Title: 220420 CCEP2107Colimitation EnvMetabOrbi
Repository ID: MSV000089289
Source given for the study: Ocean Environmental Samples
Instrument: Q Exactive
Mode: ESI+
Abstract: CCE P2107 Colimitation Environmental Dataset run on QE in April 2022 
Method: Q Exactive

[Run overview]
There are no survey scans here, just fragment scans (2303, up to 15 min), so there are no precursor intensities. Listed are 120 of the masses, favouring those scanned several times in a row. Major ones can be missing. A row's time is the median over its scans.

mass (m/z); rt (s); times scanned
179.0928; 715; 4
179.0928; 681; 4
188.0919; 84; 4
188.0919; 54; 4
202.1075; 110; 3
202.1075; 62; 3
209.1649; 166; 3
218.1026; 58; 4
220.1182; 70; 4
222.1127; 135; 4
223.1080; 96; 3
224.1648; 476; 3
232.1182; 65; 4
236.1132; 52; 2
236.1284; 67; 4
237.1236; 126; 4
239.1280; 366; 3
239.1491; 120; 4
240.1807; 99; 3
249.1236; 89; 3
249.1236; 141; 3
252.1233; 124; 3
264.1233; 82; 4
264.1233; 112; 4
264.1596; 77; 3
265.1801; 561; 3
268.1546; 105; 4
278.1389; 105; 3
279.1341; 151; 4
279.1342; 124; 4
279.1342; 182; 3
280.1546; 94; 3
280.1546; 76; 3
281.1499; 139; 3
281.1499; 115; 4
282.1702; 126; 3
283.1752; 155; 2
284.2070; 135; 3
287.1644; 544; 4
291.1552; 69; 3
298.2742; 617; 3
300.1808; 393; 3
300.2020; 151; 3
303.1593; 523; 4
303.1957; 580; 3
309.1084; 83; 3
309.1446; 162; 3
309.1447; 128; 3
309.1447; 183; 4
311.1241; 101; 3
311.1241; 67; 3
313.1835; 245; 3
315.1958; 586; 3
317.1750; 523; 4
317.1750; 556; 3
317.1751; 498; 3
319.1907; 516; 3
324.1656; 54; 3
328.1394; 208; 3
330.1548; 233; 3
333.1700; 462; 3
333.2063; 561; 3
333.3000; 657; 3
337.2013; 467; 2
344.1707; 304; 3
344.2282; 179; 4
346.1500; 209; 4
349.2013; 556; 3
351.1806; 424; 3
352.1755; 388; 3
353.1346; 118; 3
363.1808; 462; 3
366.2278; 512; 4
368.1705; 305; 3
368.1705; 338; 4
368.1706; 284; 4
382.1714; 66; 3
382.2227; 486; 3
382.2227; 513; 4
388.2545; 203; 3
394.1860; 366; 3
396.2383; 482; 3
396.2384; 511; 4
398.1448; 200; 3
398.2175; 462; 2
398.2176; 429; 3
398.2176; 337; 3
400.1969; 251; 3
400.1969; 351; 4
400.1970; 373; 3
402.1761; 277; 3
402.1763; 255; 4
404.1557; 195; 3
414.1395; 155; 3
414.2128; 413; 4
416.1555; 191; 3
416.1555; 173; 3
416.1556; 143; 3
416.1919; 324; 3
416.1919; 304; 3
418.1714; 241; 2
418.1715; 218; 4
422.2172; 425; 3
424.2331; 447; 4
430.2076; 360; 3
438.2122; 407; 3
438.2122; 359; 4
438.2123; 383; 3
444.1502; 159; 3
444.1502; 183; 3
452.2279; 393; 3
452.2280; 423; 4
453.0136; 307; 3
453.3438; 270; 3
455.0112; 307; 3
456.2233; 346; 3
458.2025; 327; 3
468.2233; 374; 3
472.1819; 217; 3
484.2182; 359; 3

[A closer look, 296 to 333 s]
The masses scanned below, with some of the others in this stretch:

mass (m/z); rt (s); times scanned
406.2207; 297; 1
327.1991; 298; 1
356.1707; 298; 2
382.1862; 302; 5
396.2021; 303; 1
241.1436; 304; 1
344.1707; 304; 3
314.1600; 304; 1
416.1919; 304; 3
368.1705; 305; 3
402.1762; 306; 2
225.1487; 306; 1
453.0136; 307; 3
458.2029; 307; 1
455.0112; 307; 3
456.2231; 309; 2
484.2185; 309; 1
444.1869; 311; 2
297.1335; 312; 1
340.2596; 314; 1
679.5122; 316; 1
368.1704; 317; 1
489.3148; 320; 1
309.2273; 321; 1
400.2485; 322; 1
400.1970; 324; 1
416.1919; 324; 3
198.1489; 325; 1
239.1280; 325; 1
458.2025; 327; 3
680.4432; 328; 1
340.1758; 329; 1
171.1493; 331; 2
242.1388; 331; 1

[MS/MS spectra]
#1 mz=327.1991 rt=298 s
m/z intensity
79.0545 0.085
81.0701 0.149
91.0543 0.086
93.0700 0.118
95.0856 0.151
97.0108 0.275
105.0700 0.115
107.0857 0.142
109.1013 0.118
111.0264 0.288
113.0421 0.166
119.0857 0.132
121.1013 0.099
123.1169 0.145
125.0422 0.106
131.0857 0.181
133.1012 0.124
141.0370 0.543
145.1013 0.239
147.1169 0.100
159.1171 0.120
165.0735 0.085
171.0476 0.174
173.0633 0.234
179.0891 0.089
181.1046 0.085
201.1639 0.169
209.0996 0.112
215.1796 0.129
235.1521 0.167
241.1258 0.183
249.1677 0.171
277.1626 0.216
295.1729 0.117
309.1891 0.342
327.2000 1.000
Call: The ion is C18H31O3S+. Estimated probability 0.95.
Peak formulas, by exact mass: 79.0545 = C6H7+; 81.0701 = C6H9+; 91.0543 = C7H7+; 93.0700 = C7H9+; 95.0856 = C7H11+; 97.0108 = C5H5S+; 105.0700 = C8H9+; 107.0857 = C8H11+; 109.1013 = C8H13+; 111.0264 = C6H7S+; 113.0421 = C6H9S+; 119.0857 = C9H11+; 123.1169 = C9H15+; 125.0422 = C7H9S+; 131.0857 = C10H11+; 141.0370 = C7H9OS+; 147.1169 = C11H15+; 159.1171 = C12H15+; 165.0735 = C10H13S+; 171.0476 = C8H11O2S+; 173.0633 = C8H13O2S+; 179.0891 = C11H15S+; 181.1046 = C11H17S+; 201.1639 = C15H21+; 209.0996 = C12H17OS+; 215.1796 = C16H23+; 235.1521 = C15H23S+; 241.1258 = C13H21O2S+; 249.1677 = C16H25S+; 277.1626 = C17H25OS+; 295.1729 = C17H27O2S+; 309.1891 = C18H29O2S+; 327.2000 = C18H31O3S+ (precursor)

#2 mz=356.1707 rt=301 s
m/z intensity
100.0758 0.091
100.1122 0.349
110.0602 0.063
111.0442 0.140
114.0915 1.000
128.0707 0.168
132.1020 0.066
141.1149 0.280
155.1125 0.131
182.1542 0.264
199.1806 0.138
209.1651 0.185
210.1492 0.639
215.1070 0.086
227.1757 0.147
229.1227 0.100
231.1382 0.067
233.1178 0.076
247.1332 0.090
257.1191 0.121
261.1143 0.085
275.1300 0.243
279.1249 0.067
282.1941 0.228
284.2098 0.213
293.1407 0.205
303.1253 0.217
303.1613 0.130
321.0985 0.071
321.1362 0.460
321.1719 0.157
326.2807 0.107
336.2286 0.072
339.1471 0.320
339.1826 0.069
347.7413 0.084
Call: Tentative composition C17H26NO7+.

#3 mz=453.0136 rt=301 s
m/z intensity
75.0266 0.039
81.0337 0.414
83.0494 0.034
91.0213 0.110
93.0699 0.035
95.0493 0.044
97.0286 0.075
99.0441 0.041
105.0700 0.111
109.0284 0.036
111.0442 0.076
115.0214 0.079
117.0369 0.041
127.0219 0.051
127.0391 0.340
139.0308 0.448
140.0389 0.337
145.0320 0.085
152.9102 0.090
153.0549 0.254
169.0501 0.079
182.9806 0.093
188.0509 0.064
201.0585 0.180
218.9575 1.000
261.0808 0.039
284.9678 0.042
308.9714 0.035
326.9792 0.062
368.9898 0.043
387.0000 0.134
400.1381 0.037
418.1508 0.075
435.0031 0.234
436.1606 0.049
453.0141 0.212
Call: Mass differences fit H2O to 435.0031. Low-mass fragments fit 153.0549 C8H9O3+, 127.0391 C6H7O3+, 111.0442 C6H7O2+, 105.0700 C8H9+, 97.0286 C5H5O2+, 81.0337 C5H5O+.

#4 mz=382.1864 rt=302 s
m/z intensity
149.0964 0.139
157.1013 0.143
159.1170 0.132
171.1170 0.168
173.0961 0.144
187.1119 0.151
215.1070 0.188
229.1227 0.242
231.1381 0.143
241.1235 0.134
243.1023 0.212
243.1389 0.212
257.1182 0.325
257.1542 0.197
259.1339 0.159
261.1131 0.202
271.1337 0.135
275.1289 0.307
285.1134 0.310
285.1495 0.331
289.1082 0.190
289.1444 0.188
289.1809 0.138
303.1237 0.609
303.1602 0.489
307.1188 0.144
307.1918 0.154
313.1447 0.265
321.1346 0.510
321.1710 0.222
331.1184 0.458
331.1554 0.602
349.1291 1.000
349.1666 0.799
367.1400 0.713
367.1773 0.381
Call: Tentative composition C19H28NO7+. Estimated probability 0.85.
Peak formulas, by exact mass: 149.0964 = C10H13O+; 157.1013 = C12H13+; 159.1170 = C12H15+; 171.1170 = C13H15+; 173.0961 = C12H13O+; 187.1119 = C13H15O+; 215.1070 = C14H15O2+; 229.1227 = C15H17O2+; 231.1381 = C15H19O2+; 241.1235 = C16H17O2+; 243.1389 = C16H19O2+; 257.1182 = C16H17O3+; 257.1542 = C17H21O2+; 259.1339 = C16H19O3+; 261.1131 = C15H17O4+; 271.1337 = C17H19O3+; 275.1289 = C16H19O4+; 285.1134 = C17H17O4+; 285.1495 = C18H21O3+; 289.1082 = C16H17O5+; 289.1444 = C17H21O4+; 289.1809 = C18H25O3+; 303.1237 = C17H19O5+; 303.1602 = C18H23O4+; 307.1188 = C16H19O6+; 307.1918 = C18H27O4+; 321.1346 = C17H21O6+; 321.1710 = C18H25O5+

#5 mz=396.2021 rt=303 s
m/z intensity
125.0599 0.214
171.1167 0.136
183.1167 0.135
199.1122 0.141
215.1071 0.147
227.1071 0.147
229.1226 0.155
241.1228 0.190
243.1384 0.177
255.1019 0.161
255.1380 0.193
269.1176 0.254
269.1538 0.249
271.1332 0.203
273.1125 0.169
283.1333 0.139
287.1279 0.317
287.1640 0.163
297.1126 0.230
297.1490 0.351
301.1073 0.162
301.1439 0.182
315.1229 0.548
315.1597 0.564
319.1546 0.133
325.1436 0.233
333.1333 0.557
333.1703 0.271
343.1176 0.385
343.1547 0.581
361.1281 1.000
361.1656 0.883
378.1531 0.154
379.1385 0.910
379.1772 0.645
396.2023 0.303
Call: C20H30NO7+; most likely C20H26O7 as [M+NH4]+. No structure assigned. Estimated probability 0.99.
Peak formulas, by exact mass: 125.0599 = C7H9O2+; 171.1167 = C13H15+; 183.1167 = C14H15+; 199.1122 = C14H15O+; 215.1071 = C14H15O2+; 229.1226 = C15H17O2+; 243.1384 = C16H19O2+; 255.1380 = C17H19O2+; 269.1176 = C17H17O3+; 269.1538 = C18H21O2+; 271.1332 = C17H19O3+; 283.1333 = C18H19O3+; 287.1279 = C17H19O4+; 287.1640 = C18H23O3+; 297.1126 = C18H17O4+; 297.1490 = C19H21O3+; 301.1073 = C17H17O5+; 301.1439 = C18H21O4+; 315.1229 = C18H19O5+; 315.1597 = C19H23O4+; 319.1546 = C18H23O5+; 325.1436 = C20H21O4+; 333.1333 = C18H21O6+; 333.1703 = C19H25O5+; 343.1547 = C20H23O5+; 361.1656 = C20H25O6+; 396.2023 = C20H30NO7+ (precursor)

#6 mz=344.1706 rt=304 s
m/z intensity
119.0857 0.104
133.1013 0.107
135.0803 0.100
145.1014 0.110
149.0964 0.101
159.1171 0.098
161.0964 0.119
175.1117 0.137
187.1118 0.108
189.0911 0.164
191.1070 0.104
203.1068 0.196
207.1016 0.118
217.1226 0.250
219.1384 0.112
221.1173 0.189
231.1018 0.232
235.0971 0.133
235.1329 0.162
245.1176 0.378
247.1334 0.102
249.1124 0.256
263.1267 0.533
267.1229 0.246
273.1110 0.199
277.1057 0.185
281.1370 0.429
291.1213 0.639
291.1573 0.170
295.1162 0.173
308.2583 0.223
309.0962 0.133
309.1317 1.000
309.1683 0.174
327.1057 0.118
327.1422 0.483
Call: The ion is C16H26NO7+. A better scan would help confirm this.

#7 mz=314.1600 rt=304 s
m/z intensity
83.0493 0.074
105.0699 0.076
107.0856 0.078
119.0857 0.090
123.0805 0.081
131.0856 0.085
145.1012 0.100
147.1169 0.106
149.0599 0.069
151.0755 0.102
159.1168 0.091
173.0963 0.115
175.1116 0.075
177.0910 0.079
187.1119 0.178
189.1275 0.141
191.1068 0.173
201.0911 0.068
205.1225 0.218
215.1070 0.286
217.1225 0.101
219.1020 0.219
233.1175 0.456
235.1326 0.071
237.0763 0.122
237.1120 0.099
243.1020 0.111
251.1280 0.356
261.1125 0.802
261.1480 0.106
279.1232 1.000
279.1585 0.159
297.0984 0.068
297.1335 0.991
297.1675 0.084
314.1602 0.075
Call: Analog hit: Ambrosic acid | C=C(C(=O)O)C1CC2(C)C(=O)CCC23OC1CC3C | [M+NH4]+ | delta +31.9898 | +O2. (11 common, 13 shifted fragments) Formula C15H20O6, [M+NH4]+. The formula is firmer than the structure.
Peak formulas, by exact mass: 105.0699 = C8H9+; 107.0856 = C8H11+; 119.0857 = C9H11+; 123.0805 = C8H11O+; 131.0856 = C10H11+; 147.1169 = C11H15+; 151.0755 = C9H11O2+; 159.1168 = C12H15+; 173.0963 = C12H13O+; 175.1116 = C12H15O+; 177.0910 = C11H13O2+; 187.1119 = C13H15O+; 191.1068 = C12H15O2+; 201.0911 = C13H13O2+; 205.1225 = C13H17O2+; 215.1070 = C14H15O2+; 217.1225 = C14H17O2+; 219.1020 = C13H15O3+; 233.1175 = C14H17O3+; 243.1020 = C15H15O3+; 251.1280 = C14H19O4+; 261.1125 = C15H17O4+; 279.1232 = C15H19O5+; 297.1335 = C15H21O6+; 314.1602 = C15H24NO6+ (precursor)

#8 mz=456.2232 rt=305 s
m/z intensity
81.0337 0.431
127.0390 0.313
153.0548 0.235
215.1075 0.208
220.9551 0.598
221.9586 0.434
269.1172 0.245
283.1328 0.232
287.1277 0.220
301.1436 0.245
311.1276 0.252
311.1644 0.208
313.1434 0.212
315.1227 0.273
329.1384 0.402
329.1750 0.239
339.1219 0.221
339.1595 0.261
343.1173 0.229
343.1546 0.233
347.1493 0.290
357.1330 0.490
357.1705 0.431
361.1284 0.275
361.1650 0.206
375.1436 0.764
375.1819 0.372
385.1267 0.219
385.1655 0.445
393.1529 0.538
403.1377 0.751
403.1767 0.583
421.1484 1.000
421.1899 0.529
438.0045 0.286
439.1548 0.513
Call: C22H34NO9+; most likely C22H30O9 as [M+NH4]+. No structure assigned. Estimated probability 0.89.
Peak formulas, by exact mass: 81.0337 = C5H5O+; 127.0390 = C6H7O3+; 153.0548 = C8H9O3+; 215.1075 = C14H15O2+; 311.1276 = C19H19O4+; 311.1644 = C20H23O3+; 313.1434 = C19H21O4+; 329.1384 = C19H21O5+; 329.1750 = C20H25O4+; 339.1219 = C20H19O5+; 339.1595 = C21H23O4+; 343.1173 = C19H19O6+; 343.1546 = C20H23O5+; 347.1493 = C19H23O6+; 357.1330 = C20H21O6+; 357.1705 = C21H25O5+; 361.1284 = C19H21O7+; 361.1650 = C20H25O6+; 375.1436 = C20H23O7+; 375.1819 = C21H27O6+; 385.1655 = C22H25O6+; 403.1767 = C22H27O7+

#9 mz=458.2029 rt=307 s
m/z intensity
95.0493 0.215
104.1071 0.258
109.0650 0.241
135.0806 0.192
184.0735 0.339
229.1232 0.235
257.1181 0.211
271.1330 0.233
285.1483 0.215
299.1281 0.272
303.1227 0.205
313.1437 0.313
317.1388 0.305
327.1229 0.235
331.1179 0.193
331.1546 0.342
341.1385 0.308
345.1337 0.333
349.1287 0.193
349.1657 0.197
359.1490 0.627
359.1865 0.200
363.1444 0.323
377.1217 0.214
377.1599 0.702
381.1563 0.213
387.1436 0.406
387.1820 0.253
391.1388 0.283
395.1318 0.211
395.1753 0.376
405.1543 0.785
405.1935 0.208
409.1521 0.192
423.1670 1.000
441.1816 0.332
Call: Mass differences fit H2O + NH3 to 423.1670. Formula candidates: C21H32NO10+, score 0.75. Under C21H32NO10+: fragments: 423.1670 C21H27O9+, 405.1543 C21H25O8+, 391.1388 C20H23O8+, 387.1436 C21H23O7+, 381.1563 C19H25O8+, 377.1599 C20H25O7+, 363.1444 C19H23O7+, 359.1490 C20H23O6+, 349.1657 C19H25O6+, 349.1287 C18H21O7+, 345.1337 C19H21O6+, 341.1385 C20H21O5+, 331.1546 C19H23O5+, 331.1179 C18H19O6+, 327.1229 C19H19O5+, 317.1388 C18H21O5+, 313.1437 C19H21O4+, 299.1281 C18H19O4+, 285.1483 C18H21O3+, 229.1232 C15H17O2+, 135.0806 C9H11O+, 109.0650 C7H9O+, 95.0493 C6H7O+.

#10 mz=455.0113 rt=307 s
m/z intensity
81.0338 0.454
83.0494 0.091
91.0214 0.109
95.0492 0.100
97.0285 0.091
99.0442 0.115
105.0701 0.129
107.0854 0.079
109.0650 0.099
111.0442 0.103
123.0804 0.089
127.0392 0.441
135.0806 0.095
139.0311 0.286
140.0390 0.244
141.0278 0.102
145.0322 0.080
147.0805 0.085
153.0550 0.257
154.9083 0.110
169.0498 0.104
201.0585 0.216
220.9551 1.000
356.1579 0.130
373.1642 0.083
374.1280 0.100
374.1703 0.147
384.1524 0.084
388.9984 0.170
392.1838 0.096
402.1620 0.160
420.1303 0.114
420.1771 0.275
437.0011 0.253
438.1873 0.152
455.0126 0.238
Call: Mass differences fit H2O to 437.0011. Low-mass fragments fit 169.0498 C8H9O4+, 153.0550 C8H9O3+, 135.0806 C9H11O+, 127.0392 C6H7O3+, 123.0804 C8H11O+, 111.0442 C6H7O2+, 109.0650 C7H9O+, 107.0854 C8H11+, 105.0701 C8H9+, 99.0442 C5H7O2+, 97.0285 C5H5O2+, 95.0492 C6H7O+, 83.0494 C5H7O+, 81.0338 C5H5O+.

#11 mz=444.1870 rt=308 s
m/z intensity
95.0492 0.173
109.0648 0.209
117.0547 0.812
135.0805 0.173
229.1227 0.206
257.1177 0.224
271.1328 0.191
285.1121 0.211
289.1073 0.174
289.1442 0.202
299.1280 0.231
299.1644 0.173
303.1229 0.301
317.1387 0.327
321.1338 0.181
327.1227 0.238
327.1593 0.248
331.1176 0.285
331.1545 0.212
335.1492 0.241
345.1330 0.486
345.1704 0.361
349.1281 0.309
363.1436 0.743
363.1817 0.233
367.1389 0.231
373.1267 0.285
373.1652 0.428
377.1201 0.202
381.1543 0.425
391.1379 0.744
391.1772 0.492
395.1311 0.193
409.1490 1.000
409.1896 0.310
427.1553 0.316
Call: C20H30NO10+; most likely C20H26O10 as [M+NH4]+. No structure assigned. Estimated probability 0.75.
Peak formulas, by exact mass: 95.0492 = C6H7O+; 109.0648 = C7H9O+; 117.0547 = C5H9O3+; 135.0805 = C9H11O+; 229.1227 = C15H17O2+; 271.1328 = C17H19O3+; 285.1121 = C17H17O4+; 289.1442 = C17H21O4+; 299.1280 = C18H19O4+; 299.1644 = C19H23O3+; 303.1229 = C17H19O5+; 317.1387 = C18H21O5+; 321.1338 = C17H21O6+; 327.1227 = C19H19O5+; 331.1176 = C18H19O6+; 331.1545 = C19H23O5+; 335.1492 = C18H23O6+; 345.1330 = C19H21O6+; 349.1281 = C18H21O7+; 363.1436 = C19H23O7+; 367.1389 = C18H23O8+; 381.1543 = C19H25O8+; 391.1379 = C20H23O8+; 409.1490 = C20H25O9+

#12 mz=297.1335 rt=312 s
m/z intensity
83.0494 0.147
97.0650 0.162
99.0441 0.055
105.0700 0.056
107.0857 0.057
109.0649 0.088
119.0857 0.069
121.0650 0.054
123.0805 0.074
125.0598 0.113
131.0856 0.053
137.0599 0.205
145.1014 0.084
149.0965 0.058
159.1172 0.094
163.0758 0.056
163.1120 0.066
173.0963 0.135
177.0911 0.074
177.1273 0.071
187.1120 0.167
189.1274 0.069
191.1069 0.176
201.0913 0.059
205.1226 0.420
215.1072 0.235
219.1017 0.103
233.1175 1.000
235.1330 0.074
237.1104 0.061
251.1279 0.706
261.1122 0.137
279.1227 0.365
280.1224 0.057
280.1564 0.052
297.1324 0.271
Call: Level 3: related to the [M+H]+ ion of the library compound, CC1C(=O)OC2C1CCC1(C)C(=O)C(=O)C(O)C(C)C21, with +O (+15.9949 Da). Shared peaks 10, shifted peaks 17. That gives C15H20O6 ([M+H]+). The formula is firmer than the structure.
Peak formulas, by exact mass: 83.0494 = C5H7O+; 97.0650 = C6H9O+; 99.0441 = C5H7O2+; 105.0700 = C8H9+; 107.0857 = C8H11+; 109.0649 = C7H9O+; 119.0857 = C9H11+; 121.0650 = C8H9O+; 123.0805 = C8H11O+; 125.0598 = C7H9O2+; 131.0856 = C10H11+; 149.0965 = C10H13O+; 163.0758 = C10H11O2+; 163.1120 = C11H15O+; 173.0963 = C12H13O+; 177.0911 = C11H13O2+; 177.1273 = C12H17O+; 187.1120 = C13H15O+; 189.1274 = C13H17O+; 191.1069 = C12H15O2+; 205.1226 = C13H17O2+; 215.1072 = C14H15O2+; 233.1175 = C14H17O3+; 235.1330 = C14H19O3+; 251.1279 = C14H19O4+; 261.1122 = C15H17O4+; 279.1227 = C15H19O5+; 297.1324 = C15H21O6+ (precursor)

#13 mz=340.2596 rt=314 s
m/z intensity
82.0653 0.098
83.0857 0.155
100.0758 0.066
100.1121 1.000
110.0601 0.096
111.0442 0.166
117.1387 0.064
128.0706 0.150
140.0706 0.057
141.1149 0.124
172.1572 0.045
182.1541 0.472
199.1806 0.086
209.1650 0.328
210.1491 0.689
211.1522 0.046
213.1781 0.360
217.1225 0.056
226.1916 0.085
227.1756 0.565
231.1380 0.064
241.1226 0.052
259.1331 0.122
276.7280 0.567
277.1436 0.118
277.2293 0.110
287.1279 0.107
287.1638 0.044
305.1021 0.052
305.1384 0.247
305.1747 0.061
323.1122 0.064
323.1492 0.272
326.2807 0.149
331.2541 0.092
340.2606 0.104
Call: Tentative composition C18H34N3O3+. Estimated probability 0.50.
Peak formulas, by exact mass: 82.0653 = C5H8N+; 83.0857 = C6H11+; 100.0758 = C5H10NO+; 100.1121 = C6H14N+; 110.0601 = C6H8NO+; 111.0442 = C6H7O2+; 117.1387 = C6H17N2+; 128.0706 = C6H10NO2+; 140.0706 = C7H10NO2+; 182.1541 = C11H20NO+; 199.1806 = C11H23N2O+; 209.1650 = C12H21N2O+; 210.1491 = C12H20NO2+; 226.1916 = C12H24N3O+; 227.1756 = C12H23N2O2+; 340.2606 = C18H34N3O3+ (precursor)

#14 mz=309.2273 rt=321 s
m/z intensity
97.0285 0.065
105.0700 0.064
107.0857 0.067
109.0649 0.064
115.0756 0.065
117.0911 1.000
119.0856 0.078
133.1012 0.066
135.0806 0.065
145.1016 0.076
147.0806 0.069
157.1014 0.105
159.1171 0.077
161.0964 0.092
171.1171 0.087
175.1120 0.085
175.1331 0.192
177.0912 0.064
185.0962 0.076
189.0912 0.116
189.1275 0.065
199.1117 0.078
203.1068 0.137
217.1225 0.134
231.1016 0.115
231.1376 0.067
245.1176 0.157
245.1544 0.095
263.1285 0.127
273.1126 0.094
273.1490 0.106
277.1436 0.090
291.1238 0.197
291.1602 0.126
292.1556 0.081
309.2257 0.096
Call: C15H33O6+; most likely C15H32O6 as [M+H]+. No structure assigned. Estimated probability 0.99.
Peak formulas, by exact mass: 97.0285 = C5H5O2+; 105.0700 = C8H9+; 107.0857 = C8H11+; 109.0649 = C7H9O+; 115.0756 = C6H11O2+; 117.0911 = C6H13O2+; 119.0856 = C9H11+; 135.0806 = C9H11O+; 147.0806 = C10H11O+; 157.1014 = C12H13+; 159.1171 = C12H15+; 161.0964 = C11H13O+; 175.1331 = C9H19O3+; 309.2257 = C15H33O6+ (precursor)

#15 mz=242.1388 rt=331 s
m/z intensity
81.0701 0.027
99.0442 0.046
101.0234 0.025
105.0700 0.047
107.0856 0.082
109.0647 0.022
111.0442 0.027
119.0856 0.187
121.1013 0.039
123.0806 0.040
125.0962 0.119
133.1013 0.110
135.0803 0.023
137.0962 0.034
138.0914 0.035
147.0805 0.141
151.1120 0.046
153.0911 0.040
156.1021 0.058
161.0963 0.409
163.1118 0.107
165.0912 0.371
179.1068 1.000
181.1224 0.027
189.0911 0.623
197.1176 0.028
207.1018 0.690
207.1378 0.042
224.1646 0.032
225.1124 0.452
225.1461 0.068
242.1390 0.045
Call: The ion is C12H20NO4+. Estimated probability 1.00.
Peak formulas, by exact mass: 99.0442 = C5H7O2+; 105.0700 = C8H9+; 107.0856 = C8H11+; 119.0856 = C9H11+; 125.0962 = C8H13O+; 147.0805 = C10H11O+; 151.1120 = C10H15O+; 153.0911 = C9H13O2+; 156.1021 = C8H14NO2+; 161.0963 = C11H13O+; 163.1118 = C11H15O+; 165.0912 = C10H13O2+; 179.1068 = C11H15O2+; 189.0911 = C12H13O2+; 207.1018 = C12H15O3+; 225.1124 = C12H17O4+; 242.1390 = C12H20NO4+ (precursor)

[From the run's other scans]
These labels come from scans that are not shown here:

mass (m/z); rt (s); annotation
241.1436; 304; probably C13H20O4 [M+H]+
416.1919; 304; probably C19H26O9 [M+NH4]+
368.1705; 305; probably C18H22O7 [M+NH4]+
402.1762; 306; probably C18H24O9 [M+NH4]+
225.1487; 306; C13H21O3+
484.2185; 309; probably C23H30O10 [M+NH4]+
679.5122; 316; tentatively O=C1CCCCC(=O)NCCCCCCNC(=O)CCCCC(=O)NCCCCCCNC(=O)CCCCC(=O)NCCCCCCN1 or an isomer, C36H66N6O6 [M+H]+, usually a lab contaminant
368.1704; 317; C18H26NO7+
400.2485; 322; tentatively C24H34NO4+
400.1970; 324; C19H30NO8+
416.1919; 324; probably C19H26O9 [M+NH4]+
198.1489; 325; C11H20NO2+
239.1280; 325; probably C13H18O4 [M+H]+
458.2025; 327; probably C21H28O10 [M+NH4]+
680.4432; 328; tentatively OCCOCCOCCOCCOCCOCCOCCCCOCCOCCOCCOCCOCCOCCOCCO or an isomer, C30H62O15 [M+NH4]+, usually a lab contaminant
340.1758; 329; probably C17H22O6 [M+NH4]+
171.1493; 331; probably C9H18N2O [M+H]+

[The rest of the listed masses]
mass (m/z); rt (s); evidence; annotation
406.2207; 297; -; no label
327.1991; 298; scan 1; C18H31O3S+
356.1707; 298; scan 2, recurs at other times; tentatively C17H26NO7+ (perhaps background, or a peak's tail)
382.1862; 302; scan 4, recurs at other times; tentatively C19H28NO7+ (perhaps background, or a peak's tail)
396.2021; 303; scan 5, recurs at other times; probably C20H26O7 [M+NH4]+ (perhaps background, or a peak's tail)
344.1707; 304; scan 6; probably C16H26NO7+
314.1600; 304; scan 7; probably C15H20O6 [M+NH4]+
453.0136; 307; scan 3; no label
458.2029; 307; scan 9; no label
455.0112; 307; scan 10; no label
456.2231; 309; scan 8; probably C22H30O9 [M+NH4]+
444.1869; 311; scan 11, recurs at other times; probably C20H26O10 [M+NH4]+ (perhaps background, or a peak's tail)
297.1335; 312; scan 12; probably C15H20O6 [M+H]+
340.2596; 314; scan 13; tentatively C18H34N3O3+
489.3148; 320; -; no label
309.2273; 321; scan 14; probably C15H32O6 [M+H]+
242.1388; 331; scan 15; C12H20NO4+